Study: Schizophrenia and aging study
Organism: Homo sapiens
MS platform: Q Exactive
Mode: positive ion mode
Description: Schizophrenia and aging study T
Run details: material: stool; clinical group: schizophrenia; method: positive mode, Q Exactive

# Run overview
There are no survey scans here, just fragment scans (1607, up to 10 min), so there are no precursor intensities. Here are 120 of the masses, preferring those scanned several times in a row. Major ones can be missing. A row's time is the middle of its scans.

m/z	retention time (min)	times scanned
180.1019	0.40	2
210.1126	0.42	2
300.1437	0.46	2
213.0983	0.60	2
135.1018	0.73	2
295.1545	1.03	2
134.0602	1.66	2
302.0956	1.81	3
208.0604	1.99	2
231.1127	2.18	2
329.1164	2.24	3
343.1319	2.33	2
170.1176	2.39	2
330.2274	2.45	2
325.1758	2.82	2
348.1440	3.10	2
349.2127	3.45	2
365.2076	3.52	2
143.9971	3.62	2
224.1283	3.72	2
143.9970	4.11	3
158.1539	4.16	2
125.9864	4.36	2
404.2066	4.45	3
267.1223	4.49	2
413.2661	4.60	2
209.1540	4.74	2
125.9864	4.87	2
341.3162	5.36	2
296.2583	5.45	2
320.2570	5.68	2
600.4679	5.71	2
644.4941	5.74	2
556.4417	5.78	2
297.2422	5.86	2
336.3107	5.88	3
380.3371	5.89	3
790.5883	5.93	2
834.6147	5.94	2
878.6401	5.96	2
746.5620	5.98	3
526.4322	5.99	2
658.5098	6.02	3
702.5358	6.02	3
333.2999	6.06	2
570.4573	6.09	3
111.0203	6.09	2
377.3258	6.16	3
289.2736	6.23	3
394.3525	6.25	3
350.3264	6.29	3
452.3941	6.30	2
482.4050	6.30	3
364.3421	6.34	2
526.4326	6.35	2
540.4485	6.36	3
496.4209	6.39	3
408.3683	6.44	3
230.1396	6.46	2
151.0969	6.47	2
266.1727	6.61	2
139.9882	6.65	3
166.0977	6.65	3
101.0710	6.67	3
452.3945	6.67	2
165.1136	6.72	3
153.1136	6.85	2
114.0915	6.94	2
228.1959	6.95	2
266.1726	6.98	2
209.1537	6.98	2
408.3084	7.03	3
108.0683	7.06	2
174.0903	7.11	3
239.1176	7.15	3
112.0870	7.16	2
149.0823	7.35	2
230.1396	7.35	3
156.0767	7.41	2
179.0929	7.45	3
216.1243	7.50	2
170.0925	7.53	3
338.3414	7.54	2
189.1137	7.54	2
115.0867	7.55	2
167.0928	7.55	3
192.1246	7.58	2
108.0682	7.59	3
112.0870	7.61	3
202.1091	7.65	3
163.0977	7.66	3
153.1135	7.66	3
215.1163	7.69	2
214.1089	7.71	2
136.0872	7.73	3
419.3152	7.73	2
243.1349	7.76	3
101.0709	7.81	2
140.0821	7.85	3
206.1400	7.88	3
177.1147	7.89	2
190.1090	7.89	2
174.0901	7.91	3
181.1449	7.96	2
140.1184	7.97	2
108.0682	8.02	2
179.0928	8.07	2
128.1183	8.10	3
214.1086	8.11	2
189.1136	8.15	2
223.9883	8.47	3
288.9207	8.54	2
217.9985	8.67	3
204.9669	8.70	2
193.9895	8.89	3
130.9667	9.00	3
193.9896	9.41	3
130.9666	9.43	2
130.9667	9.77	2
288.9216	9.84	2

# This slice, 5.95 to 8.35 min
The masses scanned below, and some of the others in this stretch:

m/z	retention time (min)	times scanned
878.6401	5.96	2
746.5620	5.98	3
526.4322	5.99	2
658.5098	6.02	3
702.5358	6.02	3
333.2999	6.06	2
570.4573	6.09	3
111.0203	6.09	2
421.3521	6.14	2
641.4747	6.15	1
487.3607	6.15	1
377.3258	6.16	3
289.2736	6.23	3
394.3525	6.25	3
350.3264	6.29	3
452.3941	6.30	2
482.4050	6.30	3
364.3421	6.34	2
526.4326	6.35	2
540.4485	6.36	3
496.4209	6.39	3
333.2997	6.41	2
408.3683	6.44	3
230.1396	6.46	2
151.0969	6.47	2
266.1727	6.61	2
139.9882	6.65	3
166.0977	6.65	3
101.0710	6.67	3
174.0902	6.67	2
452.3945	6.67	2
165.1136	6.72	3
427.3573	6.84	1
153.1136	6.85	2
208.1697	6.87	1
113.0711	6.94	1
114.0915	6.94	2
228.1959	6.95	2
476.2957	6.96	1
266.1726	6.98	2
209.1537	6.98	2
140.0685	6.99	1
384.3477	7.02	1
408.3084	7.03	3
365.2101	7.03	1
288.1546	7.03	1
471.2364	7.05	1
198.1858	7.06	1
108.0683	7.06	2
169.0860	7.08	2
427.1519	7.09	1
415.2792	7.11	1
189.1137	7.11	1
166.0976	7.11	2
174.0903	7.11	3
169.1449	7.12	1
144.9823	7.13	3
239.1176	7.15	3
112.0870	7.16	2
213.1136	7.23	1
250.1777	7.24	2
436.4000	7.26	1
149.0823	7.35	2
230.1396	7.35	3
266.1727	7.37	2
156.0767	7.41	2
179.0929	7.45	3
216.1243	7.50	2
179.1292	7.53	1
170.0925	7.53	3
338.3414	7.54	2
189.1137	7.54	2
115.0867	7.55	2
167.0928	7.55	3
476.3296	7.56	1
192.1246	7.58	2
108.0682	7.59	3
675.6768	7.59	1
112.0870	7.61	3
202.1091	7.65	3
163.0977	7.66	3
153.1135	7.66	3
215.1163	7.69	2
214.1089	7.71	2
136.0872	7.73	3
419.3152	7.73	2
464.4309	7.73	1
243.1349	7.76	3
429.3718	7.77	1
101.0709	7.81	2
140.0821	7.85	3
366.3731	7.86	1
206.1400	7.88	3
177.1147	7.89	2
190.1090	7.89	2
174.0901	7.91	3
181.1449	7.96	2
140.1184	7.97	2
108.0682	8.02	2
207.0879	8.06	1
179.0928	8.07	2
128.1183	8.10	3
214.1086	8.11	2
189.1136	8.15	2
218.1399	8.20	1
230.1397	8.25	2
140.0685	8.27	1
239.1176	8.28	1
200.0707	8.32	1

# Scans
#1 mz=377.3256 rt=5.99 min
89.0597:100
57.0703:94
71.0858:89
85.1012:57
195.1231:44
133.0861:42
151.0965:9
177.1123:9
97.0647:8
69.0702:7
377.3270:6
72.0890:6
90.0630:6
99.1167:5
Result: [M+H]+ of C21H44O5; a weak lead is 2-[2-[2-(2-tridecoxyethoxy)ethoxy]ethoxy]ethanol, CCCCCCCCCCCCCOCCOCCOCCOCCO or something close to it. Class: Organooxygen compounds.
Assigned peaks:
377.3270: C21H45O5+ (precursor)
195.1231: C8H19O5+
151.0965: C6H15O4+
99.1167: C7H15+
97.0647: C6H9O+
85.1012: C6H13+
71.0858: C5H11+
69.0702: C5H9+
57.0703: C4H9+

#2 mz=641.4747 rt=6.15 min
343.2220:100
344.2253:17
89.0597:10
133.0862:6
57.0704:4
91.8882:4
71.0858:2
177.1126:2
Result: Fragments with one fitting formula: 133.0862 C6H13O3+, 89.0597 C4H9O2+. No confident formula. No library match.

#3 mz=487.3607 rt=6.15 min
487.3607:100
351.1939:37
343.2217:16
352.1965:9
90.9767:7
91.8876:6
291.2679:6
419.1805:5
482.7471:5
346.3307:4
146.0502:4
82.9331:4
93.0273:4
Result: Ion formula C25H52NaO7+; adduct and structure open. This ion alone may not settle the call.

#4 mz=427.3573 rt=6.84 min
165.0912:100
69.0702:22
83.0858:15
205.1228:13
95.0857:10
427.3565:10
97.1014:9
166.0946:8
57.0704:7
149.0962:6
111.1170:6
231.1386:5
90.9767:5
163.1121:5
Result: Likely formula C29H46O2 ([M+H]+, ion C29H47O2+). Class: Prenol lipids.
Assigned peaks:
427.3565: C29H47O2+ (precursor)
231.1386: C15H19O2+
205.1228: C13H17O2+
165.0912: C10H13O2+
163.1121: C11H15O+
149.0962: C10H13O+
111.1170: C8H15+
97.1014: C7H13+
95.0857: C7H11+
83.0858: C6H11+
69.0702: C5H9+
57.0704: C4H9+
Possible structures for C29H46O2 [M+H]+ (probability):
CC(C)=CCCC(C)=CCCC(C)CCCC1(C)CCc2c(C)c(O)c(C)c(C)c2O1, p=0.49
something else, p=0.51

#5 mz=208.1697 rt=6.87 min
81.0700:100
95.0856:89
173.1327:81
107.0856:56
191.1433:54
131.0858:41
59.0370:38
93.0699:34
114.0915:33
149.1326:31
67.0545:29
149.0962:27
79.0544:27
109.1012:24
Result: A weak lead: FA 13:3 amide, C13H21NO, [M+H]+.
Assigned peaks:
191.1433: C13H19O+ (NH3 lost)
173.1327: C13H17+ (H2O + NH3 lost)
149.1326: C11H17+ (C2H5NO lost)
149.0962: C10H13O+ (C3H9N lost)
131.0858: C10H11+
114.0915: C6H12NO+ (C7H10 lost)
109.1012: C8H13+ (C5H9NO lost)
107.0856: C8H11+
95.0856: C7H11+
93.0699: C7H9+
81.0700: C6H9+
79.0544: C6H7+
67.0545: C5H7+

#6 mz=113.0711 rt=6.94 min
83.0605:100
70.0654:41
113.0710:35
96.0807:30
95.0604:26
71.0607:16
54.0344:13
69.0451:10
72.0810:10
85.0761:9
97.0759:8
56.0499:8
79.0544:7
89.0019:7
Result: Likely formula C5H8N2O ([M+H]+, ion C5H9N2O+).
Assigned peaks:
113.0710: C5H9N2O+ (precursor)
95.0604: C5H7N2+ (H2O lost)
85.0761: C4H9N2+ (CO lost)
83.0605: C4H7N2+ (CH2O lost)
71.0607: C3H7N2+ (C2H2O lost)
70.0654: C4H8N+ (HNCO lost)
69.0451: C3H5N2+ (C2H4O lost)
56.0499: C3H6N+ (C2H3NO lost)
54.0344: C3H4N+ (C2H5NO lost)

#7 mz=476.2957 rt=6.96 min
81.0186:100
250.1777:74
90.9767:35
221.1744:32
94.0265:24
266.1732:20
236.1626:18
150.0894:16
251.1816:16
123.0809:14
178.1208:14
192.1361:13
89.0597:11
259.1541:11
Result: Fragments with one fitting formula: 123.0809 C8H11O+, 89.0597 C4H9O2+. No confident formula. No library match.

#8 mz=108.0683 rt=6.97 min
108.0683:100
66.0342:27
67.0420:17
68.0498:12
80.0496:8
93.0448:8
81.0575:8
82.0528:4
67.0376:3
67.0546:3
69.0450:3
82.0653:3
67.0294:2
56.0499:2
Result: Mass differences fit HCN to 81.0575. Fragments with one fitting formula: 93.0448 C5H5N2+, 80.0496 C5H6N+, 69.0450 C3H5N2+, 68.0498 C4H6N+, 67.0546 C5H7+, 67.0294 C3H3N2+, 66.0342 C4H4N+. No confident formula. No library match.

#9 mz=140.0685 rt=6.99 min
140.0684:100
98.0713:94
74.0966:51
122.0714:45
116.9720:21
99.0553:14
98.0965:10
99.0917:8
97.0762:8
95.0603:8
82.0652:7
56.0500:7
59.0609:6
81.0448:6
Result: Fragments with one fitting formula: 99.0553 C4H7N2O+, 98.0713 C4H8N3+, 95.0603 C5H7N2+, 81.0448 C4H5N2+, 59.0609 C2H7N2+, 56.0500 C3H6N+. No confident formula. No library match.

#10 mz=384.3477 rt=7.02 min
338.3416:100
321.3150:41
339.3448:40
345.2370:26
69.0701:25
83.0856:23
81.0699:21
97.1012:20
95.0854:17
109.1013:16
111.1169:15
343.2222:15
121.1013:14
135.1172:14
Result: Likely formula C23H45NO3 ([M+H]+, ion C23H46NO3+).
Assigned peaks:
338.3416: C22H44NO+ (CH2O2 lost)
321.3150: C22H41O+ (CH5NO2 lost)
135.1172: C10H15+
121.1013: C9H13+
111.1169: C8H15+
109.1013: C8H13+
97.1012: C7H13+
95.0854: C7H11+
83.0856: C6H11+
81.0699: C6H9+
69.0701: C5H9+

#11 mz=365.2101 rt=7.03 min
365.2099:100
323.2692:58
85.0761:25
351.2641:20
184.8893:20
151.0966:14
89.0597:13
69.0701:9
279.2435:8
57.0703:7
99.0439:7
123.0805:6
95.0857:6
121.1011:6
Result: Fragments with one fitting formula: 151.0966 C6H15O4+, 123.0805 C8H11O+, 121.1011 C9H13+, 99.0439 C5H7O2+, 95.0857 C7H11+, 89.0597 C4H9O2+, 85.0761 C4H9N2+, 69.0701 C5H9+, 57.0703 C4H9+. Possible markers: 89.0597 (polyethylene glycol unit). No confident formula. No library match.

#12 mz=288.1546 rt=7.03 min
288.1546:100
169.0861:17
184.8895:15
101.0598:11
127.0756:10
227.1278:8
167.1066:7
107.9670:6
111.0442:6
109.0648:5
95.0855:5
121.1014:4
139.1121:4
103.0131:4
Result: Fragments with one fitting formula: 169.0861 C9H13O3+, 127.0756 C7H11O2+, 121.1014 C9H13+, 111.0442 C6H7O2+, 109.0648 C7H9O+, 101.0598 C5H9O2+, 95.0855 C7H11+. No confident formula. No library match.

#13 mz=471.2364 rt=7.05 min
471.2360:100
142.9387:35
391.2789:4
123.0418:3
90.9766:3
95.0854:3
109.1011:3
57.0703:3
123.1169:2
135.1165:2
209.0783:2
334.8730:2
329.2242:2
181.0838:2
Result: Mass differences fit SO3 to 391.2789. Fragments with one fitting formula: 135.1165 C10H15+, 123.1169 C9H15+, 109.1011 C8H13+, 95.0854 C7H11+, 57.0703 C4H9+. No confident formula. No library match.

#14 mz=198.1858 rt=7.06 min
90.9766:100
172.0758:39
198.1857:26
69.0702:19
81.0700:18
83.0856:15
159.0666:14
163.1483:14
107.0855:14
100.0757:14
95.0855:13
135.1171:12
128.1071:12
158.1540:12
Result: Likely formula C12H23NO ([M+H]+, ion C12H24NO+).
Assigned peaks:
198.1857: C12H24NO+ (precursor)
163.1483: C12H19+ (H2O + NH3 lost)
158.1540: C9H20NO+ (C3H4 lost)
135.1171: C10H15+
128.1071: C7H14NO+ (C5H10 lost)
107.0855: C8H11+
100.0757: C5H10NO+ (C7H14 lost)
95.0855: C7H11+
83.0856: C6H11+
81.0700: C6H9+
69.0702: C5H9+

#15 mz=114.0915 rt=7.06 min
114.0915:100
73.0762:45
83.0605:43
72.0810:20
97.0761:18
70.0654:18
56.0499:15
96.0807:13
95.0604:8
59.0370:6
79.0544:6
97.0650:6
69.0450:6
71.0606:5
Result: Likely formula C6H11NO ([M+H]+, ion C6H12NO+).

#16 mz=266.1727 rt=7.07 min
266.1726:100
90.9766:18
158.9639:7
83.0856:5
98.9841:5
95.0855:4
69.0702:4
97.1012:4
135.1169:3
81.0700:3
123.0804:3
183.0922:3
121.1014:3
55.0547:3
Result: Ion formula C13H25NNaO3+; adduct and structure open. This ion alone may not settle the call.
Assigned peaks:
266.1726: C13H25NNaO3+ (precursor)
135.1169: C10H15+
123.0804: C8H11O+
121.1014: C9H13+
97.1012: C7H13+
95.0855: C7H11+
83.0856: C6H11+
81.0700: C6H9+
69.0702: C5H9+
55.0547: C4H7+

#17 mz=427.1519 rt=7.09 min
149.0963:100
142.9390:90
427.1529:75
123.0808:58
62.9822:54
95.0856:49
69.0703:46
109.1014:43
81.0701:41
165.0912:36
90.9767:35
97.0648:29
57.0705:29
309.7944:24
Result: Fragments with one fitting formula: 165.0912 C10H13O2+, 149.0963 C10H13O+, 123.0808 C8H11O+, 109.1014 C8H13+, 97.0648 C6H9O+, 95.0856 C7H11+, 81.0701 C6H9+, 69.0703 C5H9+. No confident formula. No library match.

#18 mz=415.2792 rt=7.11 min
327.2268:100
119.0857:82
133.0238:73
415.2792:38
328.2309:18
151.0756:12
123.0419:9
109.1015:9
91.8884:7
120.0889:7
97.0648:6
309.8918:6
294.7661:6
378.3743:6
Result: Fragments with one fitting formula: 151.0756 C9H11O2+, 119.0857 C9H11+, 109.1015 C8H13+, 97.0648 C6H9O+. Formula candidates: C23H44O2PS+ 0.09. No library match.

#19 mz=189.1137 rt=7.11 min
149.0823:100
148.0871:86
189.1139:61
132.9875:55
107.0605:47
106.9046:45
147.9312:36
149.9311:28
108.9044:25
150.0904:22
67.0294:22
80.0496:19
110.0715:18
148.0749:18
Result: Best ion formula, uncertain: C10H13N4+.
Assigned peaks:
189.1139: C10H13N4+ (precursor)
150.0904: C7H10N4+•
149.0823: C7H9N4+ (C3H4 lost)
148.0871: C8H10N3+ (C2H3N lost)
148.0749: C7H8N4+•
110.0715: C5H8N3+ (C5H5N lost)
107.0605: C6H7N2+ (C4H6N2 lost)
80.0496: C5H6N+
67.0294: C3H3N2+

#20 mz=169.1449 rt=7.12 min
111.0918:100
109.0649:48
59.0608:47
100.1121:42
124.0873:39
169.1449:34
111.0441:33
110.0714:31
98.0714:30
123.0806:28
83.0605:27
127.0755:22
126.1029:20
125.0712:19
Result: Likely formula C8H16N4 ([M+H]+, ion C8H17N4+).
Assigned peaks:
169.1449: C8H17N4+ (precursor)
126.1029: C6H12N3+ (C2H5N lost)
124.0873: C6H10N3+ (C2H7N lost)
111.0918: C6H11N2+ (C2H6N2 lost)
110.0714: C5H8N3+ (C3H9N lost)
100.1121: C6H14N+ (C2H3N3 lost)
98.0714: C4H8N3+ (C4H9N lost)
83.0605: C4H7N2+ (C4H10N2 lost)
59.0608: C2H7N2+

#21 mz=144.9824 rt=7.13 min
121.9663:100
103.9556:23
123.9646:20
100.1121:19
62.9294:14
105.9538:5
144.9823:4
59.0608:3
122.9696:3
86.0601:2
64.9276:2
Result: Likely inorganic or metal-containing ion.

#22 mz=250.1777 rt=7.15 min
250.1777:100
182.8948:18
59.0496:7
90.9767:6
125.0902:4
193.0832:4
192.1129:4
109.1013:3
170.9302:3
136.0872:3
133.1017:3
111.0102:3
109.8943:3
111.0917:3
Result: Ion formula C13H25NNaO2+; adduct and structure open. This ion alone may not settle the call.

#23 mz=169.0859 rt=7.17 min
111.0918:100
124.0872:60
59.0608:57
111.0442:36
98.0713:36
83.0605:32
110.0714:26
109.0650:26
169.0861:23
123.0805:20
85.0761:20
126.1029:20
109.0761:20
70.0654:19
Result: Mass differences fit CH2O2 to 123.0805, C2H4O2 to 109.0650. Fragments with one fitting formula: 124.0872 C6H10N3+, 123.0805 C8H11O+, 111.0918 C6H11N2+, 111.0442 C6H7O2+, 110.0714 C5H8N3+, 109.0761 C6H9N2+, 109.0650 C7H9O+, 98.0713 C4H8N3+, 59.0608 C2H7N2+. Possible markers: 110.0714 (histidine immonium). No confident formula. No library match.

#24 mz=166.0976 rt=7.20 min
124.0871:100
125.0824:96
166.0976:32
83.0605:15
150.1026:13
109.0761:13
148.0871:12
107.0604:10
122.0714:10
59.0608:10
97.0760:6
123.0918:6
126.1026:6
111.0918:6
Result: Likely formula C8H11N3O ([M+H]+, ion C8H12N3O+).
Assigned peaks:
166.0976: C8H12N3O+ (precursor)
148.0871: C8H10N3+ (H2O lost)
124.0871: C6H10N3+ (C2H2O lost)
123.0918: C7H11N2+ (HNCO lost)
122.0714: C6H8N3+ (C2H4O lost)
111.0918: C6H11N2+ (C2HNO lost)
109.0761: C6H9N2+ (C2H3NO lost)
107.0604: C6H7N2+ (C2H5NO lost)
97.0760: C5H9N2+ (C3H3NO lost)
83.0605: C4H7N2+ (C4H5NO lost)
59.0608: C2H7N2+
Possible structures for C8H11N3O [M+H]+ (probability):
N-(2,5-dimethylpyrimidin-4-yl)acetamide, CC(=O)Nc1nc(C)ncc1C (in silico), p=0.09
CC(=O)Nc1cnc(C)nc1C (in silico), p=0.04
CC(=O)Nc1nc(C)cnc1C (in silico), p=0.04
something else, p=0.83

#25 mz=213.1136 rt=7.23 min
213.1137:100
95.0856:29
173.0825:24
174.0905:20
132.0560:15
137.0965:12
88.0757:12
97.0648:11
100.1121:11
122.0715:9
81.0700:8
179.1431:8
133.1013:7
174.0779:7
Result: Formula candidates: C12H13N4+ 0.66. The first would be C12H12N4 as [M+H]+. If C12H13N4+: peaks explained: 173.0825 C9H9N4+, 132.0560 C7H6N3+, 122.0715 C6H8N3+, 81.0700 C6H9+. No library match.

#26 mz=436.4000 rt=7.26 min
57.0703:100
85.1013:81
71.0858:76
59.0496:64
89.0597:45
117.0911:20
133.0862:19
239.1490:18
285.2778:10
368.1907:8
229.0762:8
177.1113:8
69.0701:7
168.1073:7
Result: [M+NH4]+ of C24H50O5; a weak lead is CCCCCCCCCCCCOCC(C)OCC(C)OCC(C)OCC(C)O or something close to it. Class: Organooxygen compounds.
Assigned peaks:
117.0911: C6H13O2+
85.1013: C6H13+
71.0858: C5H11+
69.0701: C5H9+
59.0496: C3H7O+
57.0703: C4H9+

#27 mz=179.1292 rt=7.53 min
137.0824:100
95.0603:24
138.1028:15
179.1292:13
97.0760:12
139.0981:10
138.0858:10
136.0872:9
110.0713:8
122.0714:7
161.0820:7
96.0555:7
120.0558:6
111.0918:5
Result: Likely formula C9H14N4 ([M+H]+, ion C9H15N4+).
Assigned peaks:
179.1292: C9H15N4+ (precursor)
139.0981: C6H11N4+ (C3H4 lost)
138.1028: C7H12N3+ (C2H3N lost)
137.0824: C6H9N4+ (C3H6 lost)
136.0872: C7H10N3+ (C2H5N lost)
122.0714: C6H8N3+ (C3H7N lost)
120.0558: C6H6N3+ (C3H9N lost)
111.0918: C6H11N2+ (C3H4N2 lost)
110.0713: C5H8N3+ (C4H7N lost)
97.0760: C5H9N2+ (C4H6N2 lost)
96.0555: C4H6N3+ (C5H9N lost)
95.0603: C5H7N2+ (C4H8N2 lost)

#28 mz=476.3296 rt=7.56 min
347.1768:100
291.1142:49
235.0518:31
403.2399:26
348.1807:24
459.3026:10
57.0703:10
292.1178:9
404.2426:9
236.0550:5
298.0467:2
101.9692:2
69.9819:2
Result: [M+NH4]+ of C28H43O3P; best candidate, uncertain: bis(2,4-ditert-butylphenyl) hydrogen phosphite, CC(C)(C)c1ccc(OP(O)Oc2ccc(C(C)(C)C)cc2C(C)(C)C)c(C(C)(C)C)c1. Class: Benzene and substituted derivatives.
Assigned peaks:
459.3026: C28H44O3P+ (NH3 lost)
403.2399: C24H36O3P+ (C4H11N lost)
347.1768: C20H28O3P+
291.1142: C16H20O3P+
235.0518: C12H12O3P+
57.0703: C4H9+
Possible structures for C28H43O3P [M+NH4]+ (probability):
bis(2,4-ditert-butylphenyl) hydrogen phosphite, CC(C)(C)c1ccc(OP(O)Oc2ccc(C(C)(C)C)cc2C(C)(C)C)c(C(C)(C)C)c1, p=0.59
something else, p=0.41

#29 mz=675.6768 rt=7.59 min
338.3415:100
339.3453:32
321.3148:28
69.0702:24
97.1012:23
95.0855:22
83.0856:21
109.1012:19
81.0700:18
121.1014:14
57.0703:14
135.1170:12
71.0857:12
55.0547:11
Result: Ion formula C44H87N2O2+; adduct and structure open. This scan alone may not settle the call.
Assigned peaks:
338.3415: C22H44NO+
321.3148: C22H41O+
135.1170: C10H15+
121.1014: C9H13+
109.1012: C8H13+
97.1012: C7H13+
95.0855: C7H11+
83.0856: C6H11+
81.0700: C6H9+
71.0857: C5H11+
69.0702: C5H9+
57.0703: C4H9+
55.0547: C4H7+

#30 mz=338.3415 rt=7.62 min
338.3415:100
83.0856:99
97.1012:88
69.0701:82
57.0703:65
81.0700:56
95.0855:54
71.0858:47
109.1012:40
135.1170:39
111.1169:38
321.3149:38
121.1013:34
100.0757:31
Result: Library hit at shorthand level: FA 22:1 amide | C22H43NO | [M+H]+. Belongs to fatty acid amide.
Assigned peaks:
338.3415: C22H44NO+ (precursor)
321.3149: C22H41O+ (NH3 lost)
135.1170: C10H15+
121.1013: C9H13+
111.1169: C8H15+
109.1012: C8H13+
100.0757: C5H10NO+
97.1012: C7H13+
95.0855: C7H11+
83.0856: C6H11+
81.0700: C6H9+
71.0858: C5H11+
69.0701: C5H9+
57.0703: C4H9+

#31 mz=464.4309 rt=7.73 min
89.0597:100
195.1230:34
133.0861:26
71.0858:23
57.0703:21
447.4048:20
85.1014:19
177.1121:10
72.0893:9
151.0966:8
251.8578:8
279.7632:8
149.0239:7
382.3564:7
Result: [M+NH4]+ of C26H54O5; a weak lead is 2-[2-[2-(2-octadecoxyethoxy)ethoxy]ethoxy]ethanol, CCCCCCCCCCCCCCCCCCOCCOCCOCCOCCO or something close to it. Class: Organooxygen compounds.
Assigned peaks:
447.4048: C26H55O5+ (NH3 lost)
195.1230: C8H19O5+
151.0966: C6H15O4+
85.1014: C6H13+
71.0858: C5H11+
57.0703: C4H9+

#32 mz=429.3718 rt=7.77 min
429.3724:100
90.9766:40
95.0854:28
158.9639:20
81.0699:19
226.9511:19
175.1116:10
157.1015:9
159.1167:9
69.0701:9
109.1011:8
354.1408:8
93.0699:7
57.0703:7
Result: Likely formula C29H48O2 ([M+H]+, ion C29H49O2+). This scan alone may not settle the call.
Assigned peaks:
429.3724: C29H49O2+ (precursor)
175.1116: C12H15O+
159.1167: C12H15+
157.1015: C12H13+
109.1011: C8H13+
95.0854: C7H11+
93.0699: C7H9+
81.0699: C6H9+
69.0701: C5H9+
57.0703: C4H9+
Possible structures for C29H48O2 [M+H]+ (probability):
Stigmastane-3,6-dione, CCC(CCC(C)C1CCC2C3CC(=O)C4CC(=O)CCC4(C)C3CCC12C)C(C)C, p=0.14
CCC(CCC(C)C1CCC2C3C(C=O)=C4CC(O)CCC4(C)C3CCC12C)C(C)C, p=0.12
CCC(CCC(C)C1CCC2C3C(=O)C=C4CC(O)CCC4(C)C3CCC12C)C(C)C, p=0.10
CCC(CCC(C)C1CCC2C3C(=O)C(=O)C4CCCCC4(C)C3CCC12C)C(C)C, p=0.04
something else, p=0.60

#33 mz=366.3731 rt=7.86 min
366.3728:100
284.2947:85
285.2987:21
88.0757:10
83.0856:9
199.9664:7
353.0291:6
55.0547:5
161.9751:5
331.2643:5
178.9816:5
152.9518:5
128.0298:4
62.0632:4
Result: Likely formula C24H47NO ([M+H]+, ion C24H48NO+). This scan alone may not settle the call.
Assigned peaks:
366.3728: C24H48NO+ (precursor)
284.2947: C18H38NO+ (C6H10 lost)
88.0757: C4H10NO+
83.0856: C6H11+
55.0547: C4H7+
Possible structures for C24H47NO [M+H]+ (probability):
N-cyclohexyloctadecanamide, CCCCCCCCCCCCCCCCCC(=O)NC1CCCCC1, p=0.43
something else, p=0.57

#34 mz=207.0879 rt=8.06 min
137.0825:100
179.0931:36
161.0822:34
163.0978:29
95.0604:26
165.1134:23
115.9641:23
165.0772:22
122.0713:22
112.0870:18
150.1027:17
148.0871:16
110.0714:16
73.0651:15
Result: Best ion formula, uncertain: C9H11N4O2+. The call may need more than this one scan.
Assigned peaks:
179.0931: C8H11N4O+ (CO lost)
165.0772: C7H9N4O+ (C2H2O lost)
163.0978: C8H11N4+ (CO2 lost)
161.0822: C8H9N4+ (CH2O2 lost)
148.0871: C8H10N3+ (CHNO2 lost)
137.0825: C6H9N4+ (C3H2O2 lost)
122.0713: C6H8N3+ (C3H3NO2 lost)
110.0714: C5H8N3+ (C4H3NO2 lost)
95.0604: C5H7N2+

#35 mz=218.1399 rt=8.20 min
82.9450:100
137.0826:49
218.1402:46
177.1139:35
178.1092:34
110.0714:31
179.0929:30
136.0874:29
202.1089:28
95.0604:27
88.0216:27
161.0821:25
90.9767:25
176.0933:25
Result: Ion formula C11H16N5+; adduct and structure open. This ion alone may not settle the call.
Assigned peaks:
218.1402: C11H16N5+ (precursor)
202.1089: C10H12N5+ (CH4 lost)
178.1092: C8H12N5+ (C3H4 lost)
176.0933: C8H10N5+ (C3H6 lost)
161.0821: C8H9N4+ (C3H7N lost)
137.0826: C6H9N4+ (C5H7N lost)
136.0874: C7H10N3+ (C4H6N2 lost)
110.0714: C5H8N3+
95.0604: C5H7N2+

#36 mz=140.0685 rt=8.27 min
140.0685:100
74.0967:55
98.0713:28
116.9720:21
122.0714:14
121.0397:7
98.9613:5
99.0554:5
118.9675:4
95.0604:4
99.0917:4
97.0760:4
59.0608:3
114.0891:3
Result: Fragments with one fitting formula: 99.0554 C4H7N2O+, 98.0713 C4H8N3+, 95.0604 C5H7N2+, 59.0608 C2H7N2+. No confident formula. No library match.

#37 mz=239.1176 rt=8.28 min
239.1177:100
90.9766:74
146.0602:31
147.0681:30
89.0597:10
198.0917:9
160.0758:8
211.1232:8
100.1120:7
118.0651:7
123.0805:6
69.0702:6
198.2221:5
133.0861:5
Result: Best ion formula, uncertain: C15H15N2O+. This scan alone may not settle the call.
Assigned peaks:
239.1177: C15H15N2O+ (precursor)
211.1232: C14H15N2+ (CO lost)
198.0917: C13H12NO+ (C2H3N lost)
160.0758: C10H10NO+ (C5H5N lost)
147.0681: C9H9NO+•
146.0602: C9H8NO+ (C6H7N lost)
123.0805: C8H11O+
118.0651: C8H8N+
69.0702: C5H9+

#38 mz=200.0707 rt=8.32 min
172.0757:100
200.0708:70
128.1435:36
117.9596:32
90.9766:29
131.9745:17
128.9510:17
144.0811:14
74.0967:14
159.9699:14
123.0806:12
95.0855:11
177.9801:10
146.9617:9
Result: Best ion formula, uncertain: C12H10NO2+. The call may need more than this one scan.

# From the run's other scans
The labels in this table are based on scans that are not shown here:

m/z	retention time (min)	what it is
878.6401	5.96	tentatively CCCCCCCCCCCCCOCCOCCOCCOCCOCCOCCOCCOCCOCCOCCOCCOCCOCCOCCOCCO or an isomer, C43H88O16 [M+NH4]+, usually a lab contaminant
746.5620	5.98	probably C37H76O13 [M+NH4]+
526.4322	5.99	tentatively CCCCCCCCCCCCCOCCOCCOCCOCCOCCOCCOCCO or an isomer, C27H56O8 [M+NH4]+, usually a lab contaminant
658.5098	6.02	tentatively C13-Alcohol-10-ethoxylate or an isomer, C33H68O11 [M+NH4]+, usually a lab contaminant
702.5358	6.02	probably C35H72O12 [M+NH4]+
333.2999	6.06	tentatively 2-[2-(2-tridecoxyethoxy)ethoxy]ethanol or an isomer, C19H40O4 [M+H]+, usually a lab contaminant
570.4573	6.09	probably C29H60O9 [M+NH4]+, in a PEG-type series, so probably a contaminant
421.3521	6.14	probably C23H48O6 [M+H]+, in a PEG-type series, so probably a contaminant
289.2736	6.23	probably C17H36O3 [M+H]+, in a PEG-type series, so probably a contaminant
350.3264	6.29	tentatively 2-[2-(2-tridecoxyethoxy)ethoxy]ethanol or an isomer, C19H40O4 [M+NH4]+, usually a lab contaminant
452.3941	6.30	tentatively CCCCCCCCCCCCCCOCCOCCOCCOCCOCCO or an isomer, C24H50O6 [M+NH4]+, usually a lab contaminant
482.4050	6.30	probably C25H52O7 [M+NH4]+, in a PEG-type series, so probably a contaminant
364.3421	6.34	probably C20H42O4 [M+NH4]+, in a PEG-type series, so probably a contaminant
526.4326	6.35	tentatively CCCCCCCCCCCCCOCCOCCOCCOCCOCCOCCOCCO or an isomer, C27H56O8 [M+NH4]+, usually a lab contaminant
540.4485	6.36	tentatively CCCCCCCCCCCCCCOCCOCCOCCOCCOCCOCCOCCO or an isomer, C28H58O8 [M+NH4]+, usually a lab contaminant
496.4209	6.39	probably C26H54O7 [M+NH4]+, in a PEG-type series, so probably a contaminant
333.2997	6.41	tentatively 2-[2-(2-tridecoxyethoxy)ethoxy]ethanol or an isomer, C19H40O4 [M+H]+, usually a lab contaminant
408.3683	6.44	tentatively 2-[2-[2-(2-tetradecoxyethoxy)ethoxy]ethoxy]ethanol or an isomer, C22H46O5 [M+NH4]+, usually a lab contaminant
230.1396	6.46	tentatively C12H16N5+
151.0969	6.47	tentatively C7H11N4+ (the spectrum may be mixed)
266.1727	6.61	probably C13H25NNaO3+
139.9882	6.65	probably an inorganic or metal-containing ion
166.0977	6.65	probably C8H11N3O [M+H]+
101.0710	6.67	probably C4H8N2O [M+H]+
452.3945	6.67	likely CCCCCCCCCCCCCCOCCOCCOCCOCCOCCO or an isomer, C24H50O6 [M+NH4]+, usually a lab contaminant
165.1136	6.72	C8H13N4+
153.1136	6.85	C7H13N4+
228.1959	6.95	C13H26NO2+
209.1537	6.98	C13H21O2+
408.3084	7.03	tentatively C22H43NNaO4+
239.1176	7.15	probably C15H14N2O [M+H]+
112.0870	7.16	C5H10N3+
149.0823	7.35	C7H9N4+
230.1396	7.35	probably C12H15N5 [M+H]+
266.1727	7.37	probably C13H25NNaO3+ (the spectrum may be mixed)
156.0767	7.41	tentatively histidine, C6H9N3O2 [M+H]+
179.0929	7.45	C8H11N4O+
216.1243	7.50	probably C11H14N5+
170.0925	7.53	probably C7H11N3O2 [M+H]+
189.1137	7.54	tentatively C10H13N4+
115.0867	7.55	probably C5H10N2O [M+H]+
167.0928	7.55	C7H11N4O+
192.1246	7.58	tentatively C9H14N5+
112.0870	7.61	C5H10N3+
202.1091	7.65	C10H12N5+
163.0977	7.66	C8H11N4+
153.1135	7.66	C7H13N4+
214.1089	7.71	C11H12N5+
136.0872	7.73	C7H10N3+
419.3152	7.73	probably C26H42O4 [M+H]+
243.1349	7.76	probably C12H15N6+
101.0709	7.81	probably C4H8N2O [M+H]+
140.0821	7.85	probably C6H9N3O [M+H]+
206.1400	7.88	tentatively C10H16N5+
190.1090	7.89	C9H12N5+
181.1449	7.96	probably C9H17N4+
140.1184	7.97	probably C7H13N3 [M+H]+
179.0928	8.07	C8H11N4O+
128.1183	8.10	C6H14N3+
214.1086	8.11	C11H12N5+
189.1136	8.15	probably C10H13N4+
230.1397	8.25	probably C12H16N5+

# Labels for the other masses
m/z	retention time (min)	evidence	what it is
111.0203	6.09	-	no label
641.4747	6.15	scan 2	no label
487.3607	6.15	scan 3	probably C25H52NaO7+
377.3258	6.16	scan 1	tentatively 2-[2-[2-(2-tridecoxyethoxy)ethoxy]ethoxy]ethanol or an isomer, C21H44O5 [M+H]+, usually a lab contaminant
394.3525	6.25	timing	probably [M+NH4]+ of the molecule that gives 377.3258 (C21H44O5), usually a lab contaminant
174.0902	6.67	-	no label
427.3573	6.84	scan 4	probably C29H46O2 [M+H]+
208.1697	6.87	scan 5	tentatively FA 13:3 amide, C13H21NO [M+H]+
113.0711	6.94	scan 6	probably C5H8N2O [M+H]+
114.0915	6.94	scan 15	probably C6H11NO [M+H]+
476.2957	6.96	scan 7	no label
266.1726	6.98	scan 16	probably C13H25NNaO3+
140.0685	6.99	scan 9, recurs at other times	no label (perhaps background, or a peak's tail)
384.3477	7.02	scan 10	probably C23H45NO3 [M+H]+
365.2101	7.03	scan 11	no label
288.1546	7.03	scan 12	no label
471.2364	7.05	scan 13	no label
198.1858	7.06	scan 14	probably C12H23NO [M+H]+
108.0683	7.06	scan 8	no label
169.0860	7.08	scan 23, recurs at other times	no label (perhaps background, or a peak's tail)
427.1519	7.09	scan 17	no label
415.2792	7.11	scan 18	no label
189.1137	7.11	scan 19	tentatively C10H13N4+
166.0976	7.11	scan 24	probably C8H11N3O [M+H]+
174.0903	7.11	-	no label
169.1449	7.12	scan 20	probably C8H16N4 [M+H]+
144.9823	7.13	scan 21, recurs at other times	probably an inorganic or metal-containing ion (perhaps background, or a peak's tail)
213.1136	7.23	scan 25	no label
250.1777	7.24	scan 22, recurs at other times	probably C13H25NNaO2+ (perhaps background, or a peak's tail)
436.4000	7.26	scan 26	tentatively CCCCCCCCCCCCOCC(C)OCC(C)OCC(C)OCC(C)O or an isomer, C24H50O5 [M+NH4]+, usually a lab contaminant
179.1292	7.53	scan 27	probably C9H14N4 [M+H]+
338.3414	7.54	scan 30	putatively FA 22:1 amide, C22H43NO [M+H]+, usually a lab contaminant
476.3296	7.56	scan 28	tentatively bis(2,4-ditert-butylphenyl) hydrogen phosphite, C28H43O3P [M+NH4]+, usually a lab contaminant
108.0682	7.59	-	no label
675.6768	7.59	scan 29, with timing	probably [2M+H]+ of the molecule that gives 338.3414 (putatively FA 22:1 amide), usually a lab contaminant
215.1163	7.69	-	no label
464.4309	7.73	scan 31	tentatively 2-[2-[2-(2-octadecoxyethoxy)ethoxy]ethoxy]ethanol or an isomer, C26H54O5 [M+NH4]+, usually a lab contaminant
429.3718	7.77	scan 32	probably C29H48O2 [M+H]+
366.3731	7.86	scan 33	probably C24H47NO [M+H]+
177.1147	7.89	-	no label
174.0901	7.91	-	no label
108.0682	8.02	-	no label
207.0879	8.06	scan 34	tentatively C9H11N4O2+
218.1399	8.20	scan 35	probably C11H16N5+
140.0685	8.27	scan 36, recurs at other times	no label (perhaps background, or a peak's tail)
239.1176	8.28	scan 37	tentatively C15H15N2O+
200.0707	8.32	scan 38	tentatively C12H10NO2+

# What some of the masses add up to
- At 6.16 min, 2 masses probably come from one molecule, tentatively 2-[2-[2-(2-tridecoxyethoxy)ethoxy]ethoxy]ethanol or an isomer (C21H44O5), usually a lab contaminant: 377.3258 [M+H]+ and 394.3525 [M+NH4]+.
- At 7.54 min, 2 masses probably come from one molecule, putatively FA 22:1 amide (C22H43NO), usually a lab contaminant: 338.3414 [M+H]+ and 675.6768 [2M+H]+.